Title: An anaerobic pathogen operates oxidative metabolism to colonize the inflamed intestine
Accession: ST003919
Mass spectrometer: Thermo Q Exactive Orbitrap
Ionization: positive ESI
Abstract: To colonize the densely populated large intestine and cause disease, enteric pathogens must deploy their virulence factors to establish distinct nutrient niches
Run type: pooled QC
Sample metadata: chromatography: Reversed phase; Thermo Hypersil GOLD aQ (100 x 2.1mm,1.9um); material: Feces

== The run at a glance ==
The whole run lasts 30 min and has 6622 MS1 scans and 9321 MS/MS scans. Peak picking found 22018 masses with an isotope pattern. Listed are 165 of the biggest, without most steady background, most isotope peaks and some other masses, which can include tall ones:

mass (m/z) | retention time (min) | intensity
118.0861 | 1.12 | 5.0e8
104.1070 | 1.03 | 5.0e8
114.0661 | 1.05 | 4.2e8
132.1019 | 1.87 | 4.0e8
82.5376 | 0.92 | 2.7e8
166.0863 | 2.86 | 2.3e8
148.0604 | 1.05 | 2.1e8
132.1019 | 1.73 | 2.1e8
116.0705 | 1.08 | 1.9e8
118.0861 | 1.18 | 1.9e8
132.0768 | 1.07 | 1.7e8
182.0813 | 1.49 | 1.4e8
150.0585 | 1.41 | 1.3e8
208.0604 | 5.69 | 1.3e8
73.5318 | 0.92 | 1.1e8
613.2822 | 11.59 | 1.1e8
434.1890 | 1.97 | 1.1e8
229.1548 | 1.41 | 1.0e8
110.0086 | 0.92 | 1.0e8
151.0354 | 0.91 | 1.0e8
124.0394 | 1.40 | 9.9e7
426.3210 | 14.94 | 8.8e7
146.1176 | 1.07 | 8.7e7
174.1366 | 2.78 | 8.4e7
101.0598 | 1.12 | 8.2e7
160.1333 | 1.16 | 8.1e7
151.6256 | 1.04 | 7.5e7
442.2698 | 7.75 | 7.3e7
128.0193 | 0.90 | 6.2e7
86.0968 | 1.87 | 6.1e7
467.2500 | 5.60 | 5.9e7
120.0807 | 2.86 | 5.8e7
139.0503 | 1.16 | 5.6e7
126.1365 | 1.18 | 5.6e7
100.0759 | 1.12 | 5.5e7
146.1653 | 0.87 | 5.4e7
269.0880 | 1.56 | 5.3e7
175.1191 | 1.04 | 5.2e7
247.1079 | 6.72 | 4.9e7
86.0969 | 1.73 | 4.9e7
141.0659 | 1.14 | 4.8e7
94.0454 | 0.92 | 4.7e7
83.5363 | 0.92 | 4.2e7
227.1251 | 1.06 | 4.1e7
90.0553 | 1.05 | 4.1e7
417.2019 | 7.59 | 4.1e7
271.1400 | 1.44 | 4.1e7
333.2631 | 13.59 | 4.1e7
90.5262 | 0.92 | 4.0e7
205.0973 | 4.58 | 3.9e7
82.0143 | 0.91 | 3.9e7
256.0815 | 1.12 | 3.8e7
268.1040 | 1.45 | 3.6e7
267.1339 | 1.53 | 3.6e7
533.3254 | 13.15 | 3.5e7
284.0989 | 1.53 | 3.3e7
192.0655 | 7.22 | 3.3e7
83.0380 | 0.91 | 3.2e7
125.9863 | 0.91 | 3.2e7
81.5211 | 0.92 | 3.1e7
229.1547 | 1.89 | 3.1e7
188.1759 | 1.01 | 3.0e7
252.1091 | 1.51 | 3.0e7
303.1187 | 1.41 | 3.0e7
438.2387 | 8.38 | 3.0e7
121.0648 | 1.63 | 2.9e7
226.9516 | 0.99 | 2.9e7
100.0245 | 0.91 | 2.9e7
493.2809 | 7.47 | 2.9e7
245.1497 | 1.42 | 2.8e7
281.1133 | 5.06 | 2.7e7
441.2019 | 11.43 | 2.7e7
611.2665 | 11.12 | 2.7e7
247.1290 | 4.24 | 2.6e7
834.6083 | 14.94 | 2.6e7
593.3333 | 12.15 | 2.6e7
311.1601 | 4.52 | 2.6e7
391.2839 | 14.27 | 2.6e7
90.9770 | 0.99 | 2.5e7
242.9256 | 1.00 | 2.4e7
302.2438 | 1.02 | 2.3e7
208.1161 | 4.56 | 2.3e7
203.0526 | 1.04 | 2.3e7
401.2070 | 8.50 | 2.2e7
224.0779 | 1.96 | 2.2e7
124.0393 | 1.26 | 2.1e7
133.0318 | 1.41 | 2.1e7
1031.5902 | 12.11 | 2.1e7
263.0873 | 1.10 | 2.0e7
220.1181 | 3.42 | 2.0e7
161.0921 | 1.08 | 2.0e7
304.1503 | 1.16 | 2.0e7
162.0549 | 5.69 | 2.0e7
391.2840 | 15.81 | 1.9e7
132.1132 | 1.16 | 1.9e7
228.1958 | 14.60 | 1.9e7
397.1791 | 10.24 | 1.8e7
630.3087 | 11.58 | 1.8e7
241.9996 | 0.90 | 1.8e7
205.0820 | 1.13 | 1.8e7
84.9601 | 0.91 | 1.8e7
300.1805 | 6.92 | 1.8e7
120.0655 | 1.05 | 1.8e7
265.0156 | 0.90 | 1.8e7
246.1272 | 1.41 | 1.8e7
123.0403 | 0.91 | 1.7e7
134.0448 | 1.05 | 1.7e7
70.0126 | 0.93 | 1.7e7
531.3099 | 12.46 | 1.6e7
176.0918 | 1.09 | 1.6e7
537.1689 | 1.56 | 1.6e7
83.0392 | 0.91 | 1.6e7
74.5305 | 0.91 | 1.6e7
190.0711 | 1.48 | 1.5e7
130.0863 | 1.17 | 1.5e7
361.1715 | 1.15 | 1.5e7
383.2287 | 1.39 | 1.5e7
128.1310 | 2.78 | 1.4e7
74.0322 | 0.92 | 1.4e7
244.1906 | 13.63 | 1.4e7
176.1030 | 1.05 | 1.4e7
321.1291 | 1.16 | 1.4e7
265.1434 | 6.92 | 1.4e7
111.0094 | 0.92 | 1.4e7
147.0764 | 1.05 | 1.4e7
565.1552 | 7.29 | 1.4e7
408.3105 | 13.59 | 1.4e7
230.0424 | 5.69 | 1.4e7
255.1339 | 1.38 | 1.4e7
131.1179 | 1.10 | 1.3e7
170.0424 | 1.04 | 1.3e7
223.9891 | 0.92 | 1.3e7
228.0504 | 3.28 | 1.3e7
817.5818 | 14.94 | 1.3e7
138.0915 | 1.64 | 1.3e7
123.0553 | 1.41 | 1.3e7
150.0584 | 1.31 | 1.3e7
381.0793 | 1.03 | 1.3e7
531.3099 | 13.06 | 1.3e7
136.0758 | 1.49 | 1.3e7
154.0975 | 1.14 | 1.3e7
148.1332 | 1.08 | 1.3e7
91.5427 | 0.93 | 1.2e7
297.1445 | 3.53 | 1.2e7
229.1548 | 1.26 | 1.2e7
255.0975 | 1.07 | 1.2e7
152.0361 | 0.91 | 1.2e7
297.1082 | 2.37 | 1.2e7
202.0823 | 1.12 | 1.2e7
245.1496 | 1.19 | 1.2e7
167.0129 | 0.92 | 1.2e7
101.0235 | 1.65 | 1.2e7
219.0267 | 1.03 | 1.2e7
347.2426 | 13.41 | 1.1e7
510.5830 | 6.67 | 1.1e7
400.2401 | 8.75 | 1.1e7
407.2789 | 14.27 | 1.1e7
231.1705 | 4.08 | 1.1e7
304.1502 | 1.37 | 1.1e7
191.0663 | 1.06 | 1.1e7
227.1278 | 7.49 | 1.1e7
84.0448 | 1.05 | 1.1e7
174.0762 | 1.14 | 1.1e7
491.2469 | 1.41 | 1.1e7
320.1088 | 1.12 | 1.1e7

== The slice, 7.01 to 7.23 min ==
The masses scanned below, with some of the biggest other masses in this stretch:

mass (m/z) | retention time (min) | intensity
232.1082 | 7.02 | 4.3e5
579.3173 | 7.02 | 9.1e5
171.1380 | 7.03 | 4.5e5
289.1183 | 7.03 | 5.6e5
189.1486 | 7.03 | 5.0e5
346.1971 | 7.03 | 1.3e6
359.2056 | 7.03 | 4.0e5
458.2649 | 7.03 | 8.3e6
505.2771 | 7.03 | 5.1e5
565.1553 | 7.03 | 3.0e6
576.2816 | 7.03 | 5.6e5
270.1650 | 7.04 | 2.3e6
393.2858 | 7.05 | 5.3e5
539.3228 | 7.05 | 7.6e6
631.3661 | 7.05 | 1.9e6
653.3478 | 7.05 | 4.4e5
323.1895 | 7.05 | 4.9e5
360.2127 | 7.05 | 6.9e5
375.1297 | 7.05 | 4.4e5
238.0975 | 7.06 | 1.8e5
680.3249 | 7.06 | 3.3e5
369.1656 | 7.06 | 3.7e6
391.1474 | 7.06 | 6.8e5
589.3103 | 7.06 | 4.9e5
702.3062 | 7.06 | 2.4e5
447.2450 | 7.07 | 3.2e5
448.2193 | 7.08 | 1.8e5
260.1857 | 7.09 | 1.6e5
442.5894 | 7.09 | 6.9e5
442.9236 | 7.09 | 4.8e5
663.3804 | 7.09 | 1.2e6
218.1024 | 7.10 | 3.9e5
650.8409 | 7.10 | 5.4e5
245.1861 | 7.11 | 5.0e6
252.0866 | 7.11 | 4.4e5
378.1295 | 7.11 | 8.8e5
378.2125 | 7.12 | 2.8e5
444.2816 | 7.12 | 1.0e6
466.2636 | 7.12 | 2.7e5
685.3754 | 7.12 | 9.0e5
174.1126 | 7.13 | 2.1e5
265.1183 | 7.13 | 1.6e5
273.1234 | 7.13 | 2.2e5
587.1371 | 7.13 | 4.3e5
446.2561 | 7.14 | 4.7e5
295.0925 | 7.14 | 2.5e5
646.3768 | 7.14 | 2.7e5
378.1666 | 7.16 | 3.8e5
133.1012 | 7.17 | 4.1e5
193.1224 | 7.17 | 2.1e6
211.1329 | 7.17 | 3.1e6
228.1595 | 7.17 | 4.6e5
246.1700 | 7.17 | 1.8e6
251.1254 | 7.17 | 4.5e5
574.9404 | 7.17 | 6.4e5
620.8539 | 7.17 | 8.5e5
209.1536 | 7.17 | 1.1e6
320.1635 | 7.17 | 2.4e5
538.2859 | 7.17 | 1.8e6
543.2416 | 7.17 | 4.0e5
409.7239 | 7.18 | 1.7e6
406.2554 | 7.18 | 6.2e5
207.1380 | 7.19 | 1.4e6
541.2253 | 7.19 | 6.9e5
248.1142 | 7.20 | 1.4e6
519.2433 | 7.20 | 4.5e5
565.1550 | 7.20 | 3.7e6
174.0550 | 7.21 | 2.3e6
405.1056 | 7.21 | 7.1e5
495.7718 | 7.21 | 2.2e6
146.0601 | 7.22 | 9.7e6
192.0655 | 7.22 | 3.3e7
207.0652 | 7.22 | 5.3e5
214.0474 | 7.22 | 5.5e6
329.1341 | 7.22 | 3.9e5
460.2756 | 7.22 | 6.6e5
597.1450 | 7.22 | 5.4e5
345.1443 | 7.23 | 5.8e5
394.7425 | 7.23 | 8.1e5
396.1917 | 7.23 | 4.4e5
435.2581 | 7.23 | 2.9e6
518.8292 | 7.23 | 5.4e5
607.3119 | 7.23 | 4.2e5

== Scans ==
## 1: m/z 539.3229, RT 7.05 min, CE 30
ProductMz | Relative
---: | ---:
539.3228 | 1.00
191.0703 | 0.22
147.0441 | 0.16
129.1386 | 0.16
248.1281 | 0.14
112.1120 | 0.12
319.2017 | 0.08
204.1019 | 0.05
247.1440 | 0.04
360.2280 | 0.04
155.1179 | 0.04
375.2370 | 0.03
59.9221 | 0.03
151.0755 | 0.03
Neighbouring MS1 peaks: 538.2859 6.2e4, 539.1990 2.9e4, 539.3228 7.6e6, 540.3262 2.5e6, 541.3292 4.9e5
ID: Likely formula C30H42N4O5 ([M+H]+, ion C30H43N4O5+).
Chance of each structure for C30H42N4O5 [M+H]+: COc1ccc(C=CC(=O)N2CCCCNCCCNC(c3ccc(O)cc3)CC(=O)NCCC2)cc1OC (in silico), p=13%; other, p=87%

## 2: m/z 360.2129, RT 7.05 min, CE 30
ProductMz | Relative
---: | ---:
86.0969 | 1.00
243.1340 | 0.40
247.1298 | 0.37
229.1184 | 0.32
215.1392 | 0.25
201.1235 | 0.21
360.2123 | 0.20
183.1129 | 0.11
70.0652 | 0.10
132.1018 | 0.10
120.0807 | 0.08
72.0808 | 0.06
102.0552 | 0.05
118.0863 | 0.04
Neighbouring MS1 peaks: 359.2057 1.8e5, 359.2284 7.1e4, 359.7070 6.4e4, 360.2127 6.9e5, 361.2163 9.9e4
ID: Likely formula C16H29N3O6 ([M+H]+, ion C16H30N3O6+).
Chance of each structure for C16H29N3O6 [M+H]+: Ile-Glu-Val, CCC(C)C(N)C(=O)NC(CCC(=O)O)C(=O)NC(C(=O)O)C(C)C, p=43%; Leu-Glu-Val, CC(C)CC(N)C(=O)NC(CCC(=O)O)C(=O)NC(C(=O)O)C(C)C, p=9%; other, p=48%

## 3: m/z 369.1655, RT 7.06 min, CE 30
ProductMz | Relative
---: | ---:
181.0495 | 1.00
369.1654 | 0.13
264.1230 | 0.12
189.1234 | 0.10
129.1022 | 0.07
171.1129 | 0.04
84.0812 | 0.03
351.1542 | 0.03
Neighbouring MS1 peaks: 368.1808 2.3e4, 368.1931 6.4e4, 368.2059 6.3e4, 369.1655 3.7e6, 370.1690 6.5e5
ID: Likely formula C17H24N2O7 ([M+H]+, ion C17H25N2O7+). Likely class: Carboxylic acids and derivatives.
Chance of each structure for C17H24N2O7 [M+H]+: COc1cc(C(=O)NCCCCC(NC(C)=O)C(=O)O)cc(OC)c1O (in silico), p=21%; other, p=79%

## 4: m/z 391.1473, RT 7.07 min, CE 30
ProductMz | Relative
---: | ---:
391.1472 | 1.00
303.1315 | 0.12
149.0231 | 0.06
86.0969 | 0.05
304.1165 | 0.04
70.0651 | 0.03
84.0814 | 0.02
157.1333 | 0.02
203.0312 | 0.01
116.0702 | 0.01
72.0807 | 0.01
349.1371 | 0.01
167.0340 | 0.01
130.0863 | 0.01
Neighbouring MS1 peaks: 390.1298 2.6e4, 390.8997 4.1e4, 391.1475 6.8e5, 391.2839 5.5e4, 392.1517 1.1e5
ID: Elutes with scan 3, and together they fit one molecule, C17H24N2O7, as [M+H]+ there and [M+Na]+ here. That would make the ion C17H24N2NaO7+.

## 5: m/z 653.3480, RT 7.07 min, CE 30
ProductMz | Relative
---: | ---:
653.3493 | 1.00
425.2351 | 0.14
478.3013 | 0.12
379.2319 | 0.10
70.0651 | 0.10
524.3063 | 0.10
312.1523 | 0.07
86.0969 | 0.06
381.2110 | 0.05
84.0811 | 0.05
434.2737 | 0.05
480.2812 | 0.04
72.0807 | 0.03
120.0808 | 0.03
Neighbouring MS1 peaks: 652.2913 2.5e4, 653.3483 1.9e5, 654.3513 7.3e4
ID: Likely formula C28H50N6O10 ([M+Na]+, ion C28H50N6NaO10+). This ion alone may not settle the call.

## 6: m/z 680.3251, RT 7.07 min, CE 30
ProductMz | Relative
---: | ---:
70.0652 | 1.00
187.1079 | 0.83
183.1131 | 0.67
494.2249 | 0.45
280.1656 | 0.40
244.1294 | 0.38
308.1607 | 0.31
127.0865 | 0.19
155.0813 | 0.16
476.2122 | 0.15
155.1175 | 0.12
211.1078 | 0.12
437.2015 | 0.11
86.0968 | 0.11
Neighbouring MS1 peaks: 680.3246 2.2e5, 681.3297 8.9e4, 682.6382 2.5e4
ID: Likely formula C30H45N7O11 ([M+H]+, ion C30H46N7O11+). Likely class: Polypeptides.

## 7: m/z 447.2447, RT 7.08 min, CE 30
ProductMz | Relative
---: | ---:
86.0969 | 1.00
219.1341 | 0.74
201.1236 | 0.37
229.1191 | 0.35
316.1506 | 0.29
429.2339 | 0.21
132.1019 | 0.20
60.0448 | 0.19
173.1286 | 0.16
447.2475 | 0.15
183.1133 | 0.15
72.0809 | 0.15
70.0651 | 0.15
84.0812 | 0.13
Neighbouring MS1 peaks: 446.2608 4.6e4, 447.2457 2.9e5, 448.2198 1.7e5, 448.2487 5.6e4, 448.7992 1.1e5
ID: Likely formula C19H34N4O8 ([M+H]+, ion C19H35N4O8+). Likely class: Polypeptides.
Chance of each structure for C19H34N4O8 [M+H]+: CCC(C)C(NC(=O)C(CO)NC(=O)C(CC(=O)O)NC(=O)C(N)CC(C)C)C(=O)O (in silico), p=8%; CC(C)CC(N)C(=O)NC(CC(=O)O)C(=O)NC(CO)C(=O)NC(CC(C)C)C(=O)O (in silico), p=4%; other, p=88%

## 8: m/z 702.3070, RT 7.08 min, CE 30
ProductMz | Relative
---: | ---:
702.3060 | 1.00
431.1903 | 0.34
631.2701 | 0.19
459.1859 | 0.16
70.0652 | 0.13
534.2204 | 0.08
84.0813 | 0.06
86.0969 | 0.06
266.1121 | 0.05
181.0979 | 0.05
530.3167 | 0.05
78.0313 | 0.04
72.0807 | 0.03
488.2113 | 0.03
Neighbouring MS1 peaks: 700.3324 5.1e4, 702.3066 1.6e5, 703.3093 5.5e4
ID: Elutes with scan 6, and the two masses fit one molecule, C30H45N7O11, as [M+H]+ there and [M+Na]+ here. So this ion is probably C30H45N7NaO11+.

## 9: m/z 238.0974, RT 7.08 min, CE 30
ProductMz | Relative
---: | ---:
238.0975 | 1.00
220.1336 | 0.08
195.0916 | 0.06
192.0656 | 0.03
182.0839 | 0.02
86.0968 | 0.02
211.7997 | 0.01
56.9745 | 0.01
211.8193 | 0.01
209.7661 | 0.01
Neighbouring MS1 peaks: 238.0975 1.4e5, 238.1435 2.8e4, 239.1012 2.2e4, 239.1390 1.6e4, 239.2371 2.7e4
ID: Losses from the precursor: HNCO to 195.0916. Small ions: 86.0968 C5H12N+. Commonly read as 86.0968 (leucine or isoleucine immonium), though other structures fit. No formula scored well. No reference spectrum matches.

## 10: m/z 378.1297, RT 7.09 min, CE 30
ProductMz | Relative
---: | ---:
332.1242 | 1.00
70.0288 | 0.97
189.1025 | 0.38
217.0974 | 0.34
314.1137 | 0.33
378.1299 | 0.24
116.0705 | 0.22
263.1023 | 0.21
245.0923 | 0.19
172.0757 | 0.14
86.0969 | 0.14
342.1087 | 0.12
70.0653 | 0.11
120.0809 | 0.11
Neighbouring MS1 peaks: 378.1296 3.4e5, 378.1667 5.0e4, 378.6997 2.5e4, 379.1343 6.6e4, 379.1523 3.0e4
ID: Likely formula C17H19N3O7 ([M+H]+, ion C17H20N3O7+).
Chance of each structure for C17H19N3O7 [M+H]+: O=C(O)CC(NC(=O)CC1NC(=O)C(Cc2ccccc2)NC1=O)C(=O)O, p=15%; O=C(O)CC1NC(=O)C(CC(=O)O)NC(=O)C(Cc2ccccc2)NC1=O (in silico), p=4%; other, p=81%

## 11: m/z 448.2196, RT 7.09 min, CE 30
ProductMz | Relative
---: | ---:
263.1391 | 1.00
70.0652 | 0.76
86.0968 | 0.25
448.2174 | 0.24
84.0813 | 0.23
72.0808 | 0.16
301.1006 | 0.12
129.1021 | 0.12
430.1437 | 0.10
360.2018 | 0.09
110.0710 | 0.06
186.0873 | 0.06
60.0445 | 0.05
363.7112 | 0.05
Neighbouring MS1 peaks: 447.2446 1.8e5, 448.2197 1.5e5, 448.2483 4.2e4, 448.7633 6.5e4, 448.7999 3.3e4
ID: Likely formula C21H29N5O6 ([M+H]+, ion C21H30N5O6+).
Chance of each structure for C21H29N5O6 [M+H]+: CC(NC(=O)C(N)CC(N)=O)C(=O)N1CCCC1C(=O)NC(Cc1ccccc1)C(=O)O (in silico), p=13%; NCC(=O)NC(CCC(N)=O)C(=O)N1CCCC1C(=O)NC(Cc1ccccc1)C(=O)O, p=10%; other, p=77%

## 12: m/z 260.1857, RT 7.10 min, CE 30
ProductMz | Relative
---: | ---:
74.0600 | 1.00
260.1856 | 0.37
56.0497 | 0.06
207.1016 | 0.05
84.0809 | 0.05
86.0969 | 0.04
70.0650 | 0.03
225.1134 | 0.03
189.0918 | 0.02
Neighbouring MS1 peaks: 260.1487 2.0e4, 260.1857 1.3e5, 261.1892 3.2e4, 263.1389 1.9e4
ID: Ion formula probably C13H26NO4+.

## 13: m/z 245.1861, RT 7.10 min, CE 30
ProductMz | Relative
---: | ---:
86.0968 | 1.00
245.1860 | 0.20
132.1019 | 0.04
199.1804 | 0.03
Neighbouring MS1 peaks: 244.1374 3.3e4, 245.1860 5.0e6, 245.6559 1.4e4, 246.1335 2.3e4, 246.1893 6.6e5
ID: Tentatively Leucylleucine, CC(C)CC(N)C(=O)NC(CC(C)C)C(=O)O or a related isomer (C12H24N2O3, [M+H]+). Likely class: Carboxylic acids and derivatives.
Chance of each structure for C12H24N2O3 [M+H]+: Leucylleucine, CC(C)CC(N)C(=O)NC(CC(C)C)C(=O)O, p=27%; H-Leu-Ile-OH, CCC(C)C(NC(=O)C(N)CC(C)C)C(=O)O, p=7%; H-Ile-Leu-OH, CCC(C)C(N)C(=O)NC(CC(C)C)C(=O)O, p=4%; other, p=62%

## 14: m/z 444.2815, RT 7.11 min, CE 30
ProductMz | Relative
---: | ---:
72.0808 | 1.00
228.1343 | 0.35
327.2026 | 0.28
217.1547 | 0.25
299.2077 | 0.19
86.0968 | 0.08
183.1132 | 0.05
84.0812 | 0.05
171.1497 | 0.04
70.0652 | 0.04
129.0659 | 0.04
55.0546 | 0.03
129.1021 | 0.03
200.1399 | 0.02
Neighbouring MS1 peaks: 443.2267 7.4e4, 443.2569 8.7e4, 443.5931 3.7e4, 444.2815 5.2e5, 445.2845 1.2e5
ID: Likely formula C20H37N5O6 ([M+H]+, ion C20H38N5O6+).

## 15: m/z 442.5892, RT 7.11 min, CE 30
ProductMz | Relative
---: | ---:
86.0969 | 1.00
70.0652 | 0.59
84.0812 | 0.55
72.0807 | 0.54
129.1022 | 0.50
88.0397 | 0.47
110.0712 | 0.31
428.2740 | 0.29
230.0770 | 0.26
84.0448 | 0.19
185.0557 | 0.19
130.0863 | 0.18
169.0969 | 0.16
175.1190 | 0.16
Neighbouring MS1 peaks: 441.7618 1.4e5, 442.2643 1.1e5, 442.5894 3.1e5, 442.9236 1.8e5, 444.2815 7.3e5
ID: Small ions: 129.1022 C6H13N2O+, 86.0969 C5H12N+, 84.0812 C5H10N+, 72.0807 C4H10N+, 70.0652 C4H8N+. Commonly read as 86.0969 (leucine or isoleucine immonium), 84.0812 (lysine or pipecolate immonium), 70.0652 (proline immonium), though other structures fit. No formula scored well. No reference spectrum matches. The spectrum may be mixed.

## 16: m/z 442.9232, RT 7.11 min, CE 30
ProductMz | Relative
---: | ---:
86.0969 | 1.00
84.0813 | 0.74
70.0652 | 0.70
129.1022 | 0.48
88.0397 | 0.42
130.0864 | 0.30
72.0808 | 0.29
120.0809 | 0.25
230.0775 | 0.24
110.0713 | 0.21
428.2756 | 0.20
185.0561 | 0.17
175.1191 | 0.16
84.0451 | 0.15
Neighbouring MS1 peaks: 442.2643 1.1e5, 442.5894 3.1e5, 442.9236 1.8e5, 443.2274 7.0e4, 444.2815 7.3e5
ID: Small ions: 129.1022 C6H13N2O+, 88.0397 C3H6NO2+, 86.0969 C5H12N+, 84.0813 C5H10N+, 70.0652 C4H8N+. Commonly read as 86.0969 (leucine or isoleucine immonium), 84.0813 (lysine or pipecolate immonium), 70.0652 (proline immonium), though other structures fit. No formula scored well. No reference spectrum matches. The spectrum may be mixed.

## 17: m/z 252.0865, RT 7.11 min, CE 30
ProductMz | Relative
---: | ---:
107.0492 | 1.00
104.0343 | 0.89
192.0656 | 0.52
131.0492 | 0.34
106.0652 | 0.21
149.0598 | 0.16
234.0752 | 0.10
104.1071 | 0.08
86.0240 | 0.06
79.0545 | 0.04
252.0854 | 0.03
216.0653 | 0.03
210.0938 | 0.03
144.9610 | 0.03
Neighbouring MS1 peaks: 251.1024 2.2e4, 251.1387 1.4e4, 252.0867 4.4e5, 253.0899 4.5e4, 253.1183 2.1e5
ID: Likely formula C12H13NO5 ([M+H]+, ion C12H14NO5+).
Chance of each structure for C12H13NO5 [M+H]+: O=C(O)CC(=O)NC(CC(=O)O)c1ccccc1 (in silico), p=21%; other, p=79%

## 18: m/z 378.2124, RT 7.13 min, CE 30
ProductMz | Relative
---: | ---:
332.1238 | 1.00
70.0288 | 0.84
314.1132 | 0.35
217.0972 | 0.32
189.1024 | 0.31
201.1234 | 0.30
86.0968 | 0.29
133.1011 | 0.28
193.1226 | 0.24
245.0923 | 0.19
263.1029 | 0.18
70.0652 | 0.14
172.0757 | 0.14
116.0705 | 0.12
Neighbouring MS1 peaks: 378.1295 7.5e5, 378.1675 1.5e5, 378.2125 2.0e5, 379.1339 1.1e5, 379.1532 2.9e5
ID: Ion formula probably C17H32NO8+. The call may need more than this one scan. Some main peaks are unassigned, so the spectrum may be mixed. The spectrum may be mixed.

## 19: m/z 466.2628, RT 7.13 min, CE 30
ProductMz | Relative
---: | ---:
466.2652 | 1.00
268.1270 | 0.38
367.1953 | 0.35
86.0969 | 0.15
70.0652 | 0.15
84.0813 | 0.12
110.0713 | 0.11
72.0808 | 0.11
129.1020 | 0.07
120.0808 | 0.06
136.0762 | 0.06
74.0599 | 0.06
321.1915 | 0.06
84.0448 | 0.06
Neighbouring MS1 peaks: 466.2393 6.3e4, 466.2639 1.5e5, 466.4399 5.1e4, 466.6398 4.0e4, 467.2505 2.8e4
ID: Appears at about the same time as scan 14, and together they fit one molecule, C20H37N5O6, as [M+H]+ there and [M+Na]+ here. So this ion is probably C20H37N5NaO6+.

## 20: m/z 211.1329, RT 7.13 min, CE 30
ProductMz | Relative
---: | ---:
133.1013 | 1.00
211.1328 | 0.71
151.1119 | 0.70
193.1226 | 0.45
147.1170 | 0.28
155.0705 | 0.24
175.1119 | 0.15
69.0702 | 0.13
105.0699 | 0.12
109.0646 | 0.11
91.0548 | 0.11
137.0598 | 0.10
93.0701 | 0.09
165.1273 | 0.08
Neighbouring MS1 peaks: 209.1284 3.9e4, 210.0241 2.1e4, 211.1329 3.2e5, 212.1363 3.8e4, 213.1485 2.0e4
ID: Neutral formula C12H18O3 ([M+H]+); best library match Jasmonic acid, SMILES CCC=CCC1C(=O)CCC1CC(=O)O. Class: Lipids and lipid-like molecules > Fatty Acyls.

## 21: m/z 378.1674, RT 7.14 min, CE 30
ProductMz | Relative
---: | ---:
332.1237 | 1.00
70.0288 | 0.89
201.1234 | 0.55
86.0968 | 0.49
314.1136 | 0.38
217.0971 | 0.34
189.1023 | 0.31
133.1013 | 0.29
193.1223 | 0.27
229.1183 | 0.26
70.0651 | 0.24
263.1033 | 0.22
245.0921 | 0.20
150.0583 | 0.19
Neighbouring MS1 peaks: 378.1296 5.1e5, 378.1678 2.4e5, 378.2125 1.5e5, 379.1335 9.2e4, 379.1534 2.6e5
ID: Tentatively Asp-Phe-Pro, NC(CC(=O)O)C(=O)NC(Cc1ccccc1)C(=O)N1CCCC1C(=O)O or a related isomer (C18H23N3O6, [M+H]+). The spectrum may be mixed.

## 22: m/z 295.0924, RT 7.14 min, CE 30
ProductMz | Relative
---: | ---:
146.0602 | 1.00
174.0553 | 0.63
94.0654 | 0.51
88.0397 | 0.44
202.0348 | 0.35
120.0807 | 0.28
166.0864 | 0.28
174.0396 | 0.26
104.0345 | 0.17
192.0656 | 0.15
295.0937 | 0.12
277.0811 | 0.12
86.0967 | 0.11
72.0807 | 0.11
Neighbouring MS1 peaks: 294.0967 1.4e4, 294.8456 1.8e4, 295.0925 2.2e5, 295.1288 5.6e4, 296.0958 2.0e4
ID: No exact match. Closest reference: a known compound, CC(=O)NC(CC(=O)c1ccccc1N)C(=O)O ([M+H]+ 251.1026), shifted by +43.9898 (+CO2). (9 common, 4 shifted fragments) That gives C13H14N2O6 ([M+H]+). The link is tentative.

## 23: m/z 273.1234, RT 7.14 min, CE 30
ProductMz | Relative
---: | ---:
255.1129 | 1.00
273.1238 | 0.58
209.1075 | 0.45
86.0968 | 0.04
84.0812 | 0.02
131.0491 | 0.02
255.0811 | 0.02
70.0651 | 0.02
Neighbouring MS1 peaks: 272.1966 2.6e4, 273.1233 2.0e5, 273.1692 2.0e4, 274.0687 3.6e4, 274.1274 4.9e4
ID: Likely formula C15H16N2O3 ([M+H]+, ion C15H17N2O3+). Likely class: Carboxylic acids and derivatives.

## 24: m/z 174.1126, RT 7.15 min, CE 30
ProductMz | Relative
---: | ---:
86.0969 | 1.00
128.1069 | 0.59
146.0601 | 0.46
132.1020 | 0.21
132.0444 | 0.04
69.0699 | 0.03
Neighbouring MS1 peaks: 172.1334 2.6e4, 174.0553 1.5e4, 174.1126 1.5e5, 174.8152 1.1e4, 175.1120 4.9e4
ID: Losses from the precursor: C2H2O to 132.1020, CH2O2 to 128.1069. Tentatively N-acetyl-l-leucine, CC(=O)NC(CC(C)C)C(=O)O or a related isomer (C8H15NO3, [M+H]+). Likely class: Carboxylic acids and derivatives.

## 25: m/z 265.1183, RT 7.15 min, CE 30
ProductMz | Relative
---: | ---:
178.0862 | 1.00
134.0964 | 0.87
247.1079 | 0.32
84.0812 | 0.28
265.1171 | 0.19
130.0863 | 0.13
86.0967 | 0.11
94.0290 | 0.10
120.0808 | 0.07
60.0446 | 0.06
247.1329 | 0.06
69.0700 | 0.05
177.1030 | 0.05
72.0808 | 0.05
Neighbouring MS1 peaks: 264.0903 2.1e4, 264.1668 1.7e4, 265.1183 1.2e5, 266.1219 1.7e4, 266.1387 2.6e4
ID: Ion formula probably C13H17N2O4+.

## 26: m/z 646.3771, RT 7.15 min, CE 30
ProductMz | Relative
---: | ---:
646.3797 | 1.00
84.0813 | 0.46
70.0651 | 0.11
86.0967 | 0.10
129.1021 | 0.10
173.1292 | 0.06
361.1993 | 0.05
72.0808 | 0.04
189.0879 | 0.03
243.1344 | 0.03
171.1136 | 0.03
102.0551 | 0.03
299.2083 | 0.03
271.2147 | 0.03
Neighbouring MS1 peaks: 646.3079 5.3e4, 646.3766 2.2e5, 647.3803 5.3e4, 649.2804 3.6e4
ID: Likely formula C28H51N7O10 ([M+H]+, ion C28H52N7O10+). Likely class: Carboxylic acids and derivatives.

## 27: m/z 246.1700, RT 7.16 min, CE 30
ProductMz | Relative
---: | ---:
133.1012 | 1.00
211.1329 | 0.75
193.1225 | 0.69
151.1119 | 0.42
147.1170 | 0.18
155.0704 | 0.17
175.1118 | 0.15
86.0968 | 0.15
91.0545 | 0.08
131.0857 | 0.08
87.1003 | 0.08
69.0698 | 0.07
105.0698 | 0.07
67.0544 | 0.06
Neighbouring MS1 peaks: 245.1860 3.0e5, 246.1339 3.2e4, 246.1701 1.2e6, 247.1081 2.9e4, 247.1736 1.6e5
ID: Composition C12H24NO4+; not identified further.

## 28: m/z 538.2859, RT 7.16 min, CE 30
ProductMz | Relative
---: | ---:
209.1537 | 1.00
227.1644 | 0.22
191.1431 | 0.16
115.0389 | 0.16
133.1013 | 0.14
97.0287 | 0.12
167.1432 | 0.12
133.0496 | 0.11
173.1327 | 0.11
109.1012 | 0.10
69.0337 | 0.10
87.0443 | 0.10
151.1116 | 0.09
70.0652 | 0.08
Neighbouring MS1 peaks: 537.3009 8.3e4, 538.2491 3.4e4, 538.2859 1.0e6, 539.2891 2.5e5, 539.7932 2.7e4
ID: Composition C24H44NO12+; not identified further.

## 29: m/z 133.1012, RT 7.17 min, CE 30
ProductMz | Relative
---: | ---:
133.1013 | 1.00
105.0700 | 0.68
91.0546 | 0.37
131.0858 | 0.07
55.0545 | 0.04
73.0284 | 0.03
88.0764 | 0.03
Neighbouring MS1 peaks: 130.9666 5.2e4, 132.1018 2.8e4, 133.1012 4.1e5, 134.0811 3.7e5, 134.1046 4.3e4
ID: Comes out with scan 20, which has this ion among its fragments, so it may be a piece broken off in the ion source. Going by this scan only: Composition C10H13+; not identified further.

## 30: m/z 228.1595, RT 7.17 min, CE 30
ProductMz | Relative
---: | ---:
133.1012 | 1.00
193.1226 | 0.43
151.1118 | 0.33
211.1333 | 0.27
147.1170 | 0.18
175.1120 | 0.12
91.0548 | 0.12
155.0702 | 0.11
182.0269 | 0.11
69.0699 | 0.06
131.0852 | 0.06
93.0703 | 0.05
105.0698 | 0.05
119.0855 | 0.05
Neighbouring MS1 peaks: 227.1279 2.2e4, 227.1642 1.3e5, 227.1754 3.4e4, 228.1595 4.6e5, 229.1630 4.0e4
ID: Elutes with scan 20, and together they fit one molecule, C12H18O3, as [M+H]+ there and [M+NH4]+ here. The ion is then C12H22NO3+.

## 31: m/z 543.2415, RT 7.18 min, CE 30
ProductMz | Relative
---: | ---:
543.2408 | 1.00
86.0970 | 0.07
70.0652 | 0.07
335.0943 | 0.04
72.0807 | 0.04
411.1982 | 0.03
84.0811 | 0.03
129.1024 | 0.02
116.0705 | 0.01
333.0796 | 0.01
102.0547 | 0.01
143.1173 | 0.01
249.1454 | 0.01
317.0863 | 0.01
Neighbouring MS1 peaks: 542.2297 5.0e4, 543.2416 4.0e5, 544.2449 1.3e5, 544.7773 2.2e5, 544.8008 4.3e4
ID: Small ions: 129.1024 C6H13N2O+, 86.0970 C5H12N+, 84.0811 C5H10N+, 72.0807 C4H10N+, 70.0652 C4H8N+. Commonly read as 86.0970 (leucine or isoleucine immonium), 84.0811 (lysine or pipecolate immonium), 70.0652 (proline immonium), though other structures fit. Tentative formulas, best first: C22H35N6O10+, score 0.08. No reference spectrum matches.

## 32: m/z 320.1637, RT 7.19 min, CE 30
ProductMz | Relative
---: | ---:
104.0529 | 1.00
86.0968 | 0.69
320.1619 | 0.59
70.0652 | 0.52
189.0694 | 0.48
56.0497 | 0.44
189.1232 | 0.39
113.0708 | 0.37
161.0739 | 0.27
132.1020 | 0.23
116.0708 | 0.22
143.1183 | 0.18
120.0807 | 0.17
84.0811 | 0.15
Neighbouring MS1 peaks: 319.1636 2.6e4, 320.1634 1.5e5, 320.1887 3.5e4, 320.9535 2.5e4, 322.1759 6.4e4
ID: Small ions: 132.1020 C6H14NO2+, 113.0708 C5H9N2O+, 86.0968 C5H12N+, 70.0652 C4H8N+, 56.0497 C3H6N+. Commonly read as 86.0968 (leucine or isoleucine immonium), 70.0652 (proline immonium), though other structures fit. Tentative formulas, best first: C13H26N3O4S+, score 0.85. Top candidate: [M+H]+ of C13H25N3O4S. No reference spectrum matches. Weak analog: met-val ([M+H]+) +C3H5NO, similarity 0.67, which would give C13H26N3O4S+.

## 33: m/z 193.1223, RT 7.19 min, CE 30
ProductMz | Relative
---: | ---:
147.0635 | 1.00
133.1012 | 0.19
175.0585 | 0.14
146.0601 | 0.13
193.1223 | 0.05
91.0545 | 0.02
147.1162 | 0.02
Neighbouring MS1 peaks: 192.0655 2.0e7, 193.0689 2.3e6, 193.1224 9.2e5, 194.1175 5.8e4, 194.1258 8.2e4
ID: Elutes with scan 20, and the two masses fit one molecule, C12H18O3, as [M+H]+ there and [M+H-H2O]+ here. That would make the ion C12H17O2+.

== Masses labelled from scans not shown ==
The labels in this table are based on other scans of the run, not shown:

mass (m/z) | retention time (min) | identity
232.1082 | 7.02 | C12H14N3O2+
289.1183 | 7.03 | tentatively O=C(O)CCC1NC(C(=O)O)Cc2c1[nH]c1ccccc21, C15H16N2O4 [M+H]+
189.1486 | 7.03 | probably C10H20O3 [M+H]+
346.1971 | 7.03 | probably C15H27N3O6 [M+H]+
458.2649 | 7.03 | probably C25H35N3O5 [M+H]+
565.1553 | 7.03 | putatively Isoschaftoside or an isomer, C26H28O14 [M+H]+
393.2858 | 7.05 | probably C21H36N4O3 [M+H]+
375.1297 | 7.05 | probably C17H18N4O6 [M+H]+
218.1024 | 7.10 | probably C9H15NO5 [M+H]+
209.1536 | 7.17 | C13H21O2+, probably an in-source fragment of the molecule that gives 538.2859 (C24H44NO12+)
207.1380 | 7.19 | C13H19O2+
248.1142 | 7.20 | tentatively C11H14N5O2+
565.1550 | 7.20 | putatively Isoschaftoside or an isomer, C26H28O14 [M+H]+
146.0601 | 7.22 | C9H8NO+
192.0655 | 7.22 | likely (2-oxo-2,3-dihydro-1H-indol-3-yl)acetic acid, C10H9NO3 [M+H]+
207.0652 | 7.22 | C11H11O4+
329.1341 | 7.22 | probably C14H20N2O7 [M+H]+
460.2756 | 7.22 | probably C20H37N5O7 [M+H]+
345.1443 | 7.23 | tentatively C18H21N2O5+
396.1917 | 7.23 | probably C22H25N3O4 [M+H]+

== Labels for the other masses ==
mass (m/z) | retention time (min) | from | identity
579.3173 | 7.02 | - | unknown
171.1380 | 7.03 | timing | probably [M+H-H2O]+ of the molecule that gives 189.1486 (C10H20O3)
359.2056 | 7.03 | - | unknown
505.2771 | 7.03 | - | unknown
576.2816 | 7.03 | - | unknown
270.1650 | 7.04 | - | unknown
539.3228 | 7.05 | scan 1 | probably C30H42N4O5 [M+H]+
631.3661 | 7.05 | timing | probably [M+H]+ of the molecule that gives 653.3478 (C28H50N6O10)
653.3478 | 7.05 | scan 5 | probably C28H50N6O10 [M+Na]+
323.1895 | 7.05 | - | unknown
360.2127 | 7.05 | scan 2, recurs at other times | probably C16H29N3O6 [M+H]+ (perhaps background, or a peak's tail)
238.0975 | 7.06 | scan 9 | unknown
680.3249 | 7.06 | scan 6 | probably C30H45N7O11 [M+H]+
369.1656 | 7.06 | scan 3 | probably C17H24N2O7 [M+H]+
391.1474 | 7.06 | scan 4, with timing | probably [M+Na]+ of the molecule that gives 369.1656 (C17H24N2O7)
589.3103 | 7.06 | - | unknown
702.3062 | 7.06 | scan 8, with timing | probably [M+Na]+ of the molecule that gives 680.3249 (C30H45N7O11)
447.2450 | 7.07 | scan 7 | probably C19H34N4O8 [M+H]+
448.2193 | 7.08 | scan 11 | probably C21H29N5O6 [M+H]+
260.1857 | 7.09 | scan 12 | tentatively C13H26NO4+
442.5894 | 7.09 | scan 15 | unknown
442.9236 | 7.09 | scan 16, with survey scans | probably an isotope peak of 442.5894
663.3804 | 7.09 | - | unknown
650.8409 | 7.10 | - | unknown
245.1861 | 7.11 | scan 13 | tentatively Leucylleucine or an isomer, C12H24N2O3 [M+H]+
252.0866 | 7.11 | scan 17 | probably C12H13NO5 [M+H]+
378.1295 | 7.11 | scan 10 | probably C17H19N3O7 [M+H]+
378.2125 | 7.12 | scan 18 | tentatively C17H32NO8+ (the spectrum may be mixed)
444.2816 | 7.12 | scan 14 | probably C20H37N5O6 [M+H]+
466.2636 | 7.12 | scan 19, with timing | probably [M+Na]+ of the molecule that gives 444.2816 (C20H37N5O6)
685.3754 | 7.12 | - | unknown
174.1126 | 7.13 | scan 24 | tentatively N-acetyl-l-leucine or an isomer, C8H15NO3 [M+H]+
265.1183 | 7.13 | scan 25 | tentatively C13H17N2O4+
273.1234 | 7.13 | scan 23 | probably C15H16N2O3 [M+H]+
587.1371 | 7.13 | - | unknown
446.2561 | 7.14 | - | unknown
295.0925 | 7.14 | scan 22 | probably C13H14N2O6 [M+H]+
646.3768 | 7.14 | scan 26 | probably C28H51N7O10 [M+H]+
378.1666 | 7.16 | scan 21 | tentatively Asp-Phe-Pro or an isomer, C18H23N3O6 [M+H]+ (the spectrum may be mixed)
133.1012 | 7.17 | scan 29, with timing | C10H13+, probably an in-source fragment of the molecule that gives 211.1329 (putatively Jasmonic acid)
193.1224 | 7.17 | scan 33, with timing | probably [M+H-H2O]+ of the molecule that gives 211.1329 (putatively Jasmonic acid)
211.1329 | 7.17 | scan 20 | putatively Jasmonic acid, C12H18O3 [M+H]+
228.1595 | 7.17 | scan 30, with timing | probably [M+NH4]+ of the molecule that gives 211.1329 (putatively Jasmonic acid)
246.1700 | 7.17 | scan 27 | C12H24NO4+, which with 251.1254 fits [M+NH4]+ of C12H20O4
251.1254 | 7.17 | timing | probably [M+Na]+ of the molecule that gives 246.1700 (C12H20O4)
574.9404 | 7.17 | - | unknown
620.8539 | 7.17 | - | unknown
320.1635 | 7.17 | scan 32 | unknown
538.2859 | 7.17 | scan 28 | C24H44NO12+
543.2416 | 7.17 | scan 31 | unknown
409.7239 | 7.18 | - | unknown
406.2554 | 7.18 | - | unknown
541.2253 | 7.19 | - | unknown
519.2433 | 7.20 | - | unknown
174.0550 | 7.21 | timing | probably [M+H-H2O]+ of the molecule that gives 192.0655 (likely (2-oxo-2,3-dihydro-1H-indol-3-yl)acetic acid)
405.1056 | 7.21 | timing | probably [2M+Na]+ of the molecule that gives 192.0655 (likely (2-oxo-2,3-dihydro-1H-indol-3-yl)acetic acid)
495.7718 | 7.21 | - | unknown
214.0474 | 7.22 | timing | probably [M+Na]+ of the molecule that gives 192.0655 (likely (2-oxo-2,3-dihydro-1H-indol-3-yl)acetic acid)
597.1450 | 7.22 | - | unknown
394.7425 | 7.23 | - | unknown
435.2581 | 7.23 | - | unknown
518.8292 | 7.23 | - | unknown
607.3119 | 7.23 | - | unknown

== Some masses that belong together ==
- At 7.03 min, 2 masses probably come from one molecule, C10H20O3: 189.1486 [M+H]+ and 171.1380 [M+H-H2O]+.
- At 7.05 min, 2 masses probably come from one molecule, C28H50N6O10: 653.3478 [M+Na]+ and 631.3661 [M+H]+.
- At 7.06 min, 2 masses probably come from one molecule, C30H45N7O11: 680.3249 [M+H]+ and 702.3062 [M+Na]+.
- At 7.06 min, 2 masses probably come from one molecule, C17H24N2O7: 369.1656 [M+H]+ and 391.1474 [M+Na]+.
- At 7.12 min, 2 masses probably come from one molecule, C20H37N5O6: 444.2816 [M+H]+ and 466.2636 [M+Na]+.
- At 7.17 min, 4 masses probably come from one molecule, putatively Jasmonic acid (C12H18O3): 211.1329 [M+H]+, 228.1595 [M+NH4]+, 193.1224 [M+H-H2O]+ and 133.1012 fragment.
- At 7.17 min, 2 masses probably come from one molecule, C12H20O4: 246.1700 [M+NH4]+ and 251.1254 [M+Na]+.
- At 7.22 min, 4 masses probably come from one molecule, likely (2-oxo-2,3-dihydro-1H-indol-3-yl)acetic acid (C10H9NO3): 192.0655 [M+H]+, 214.0474 [M+Na]+, 174.0550 [M+H-H2O]+ and 405.1056 [2M+Na]+.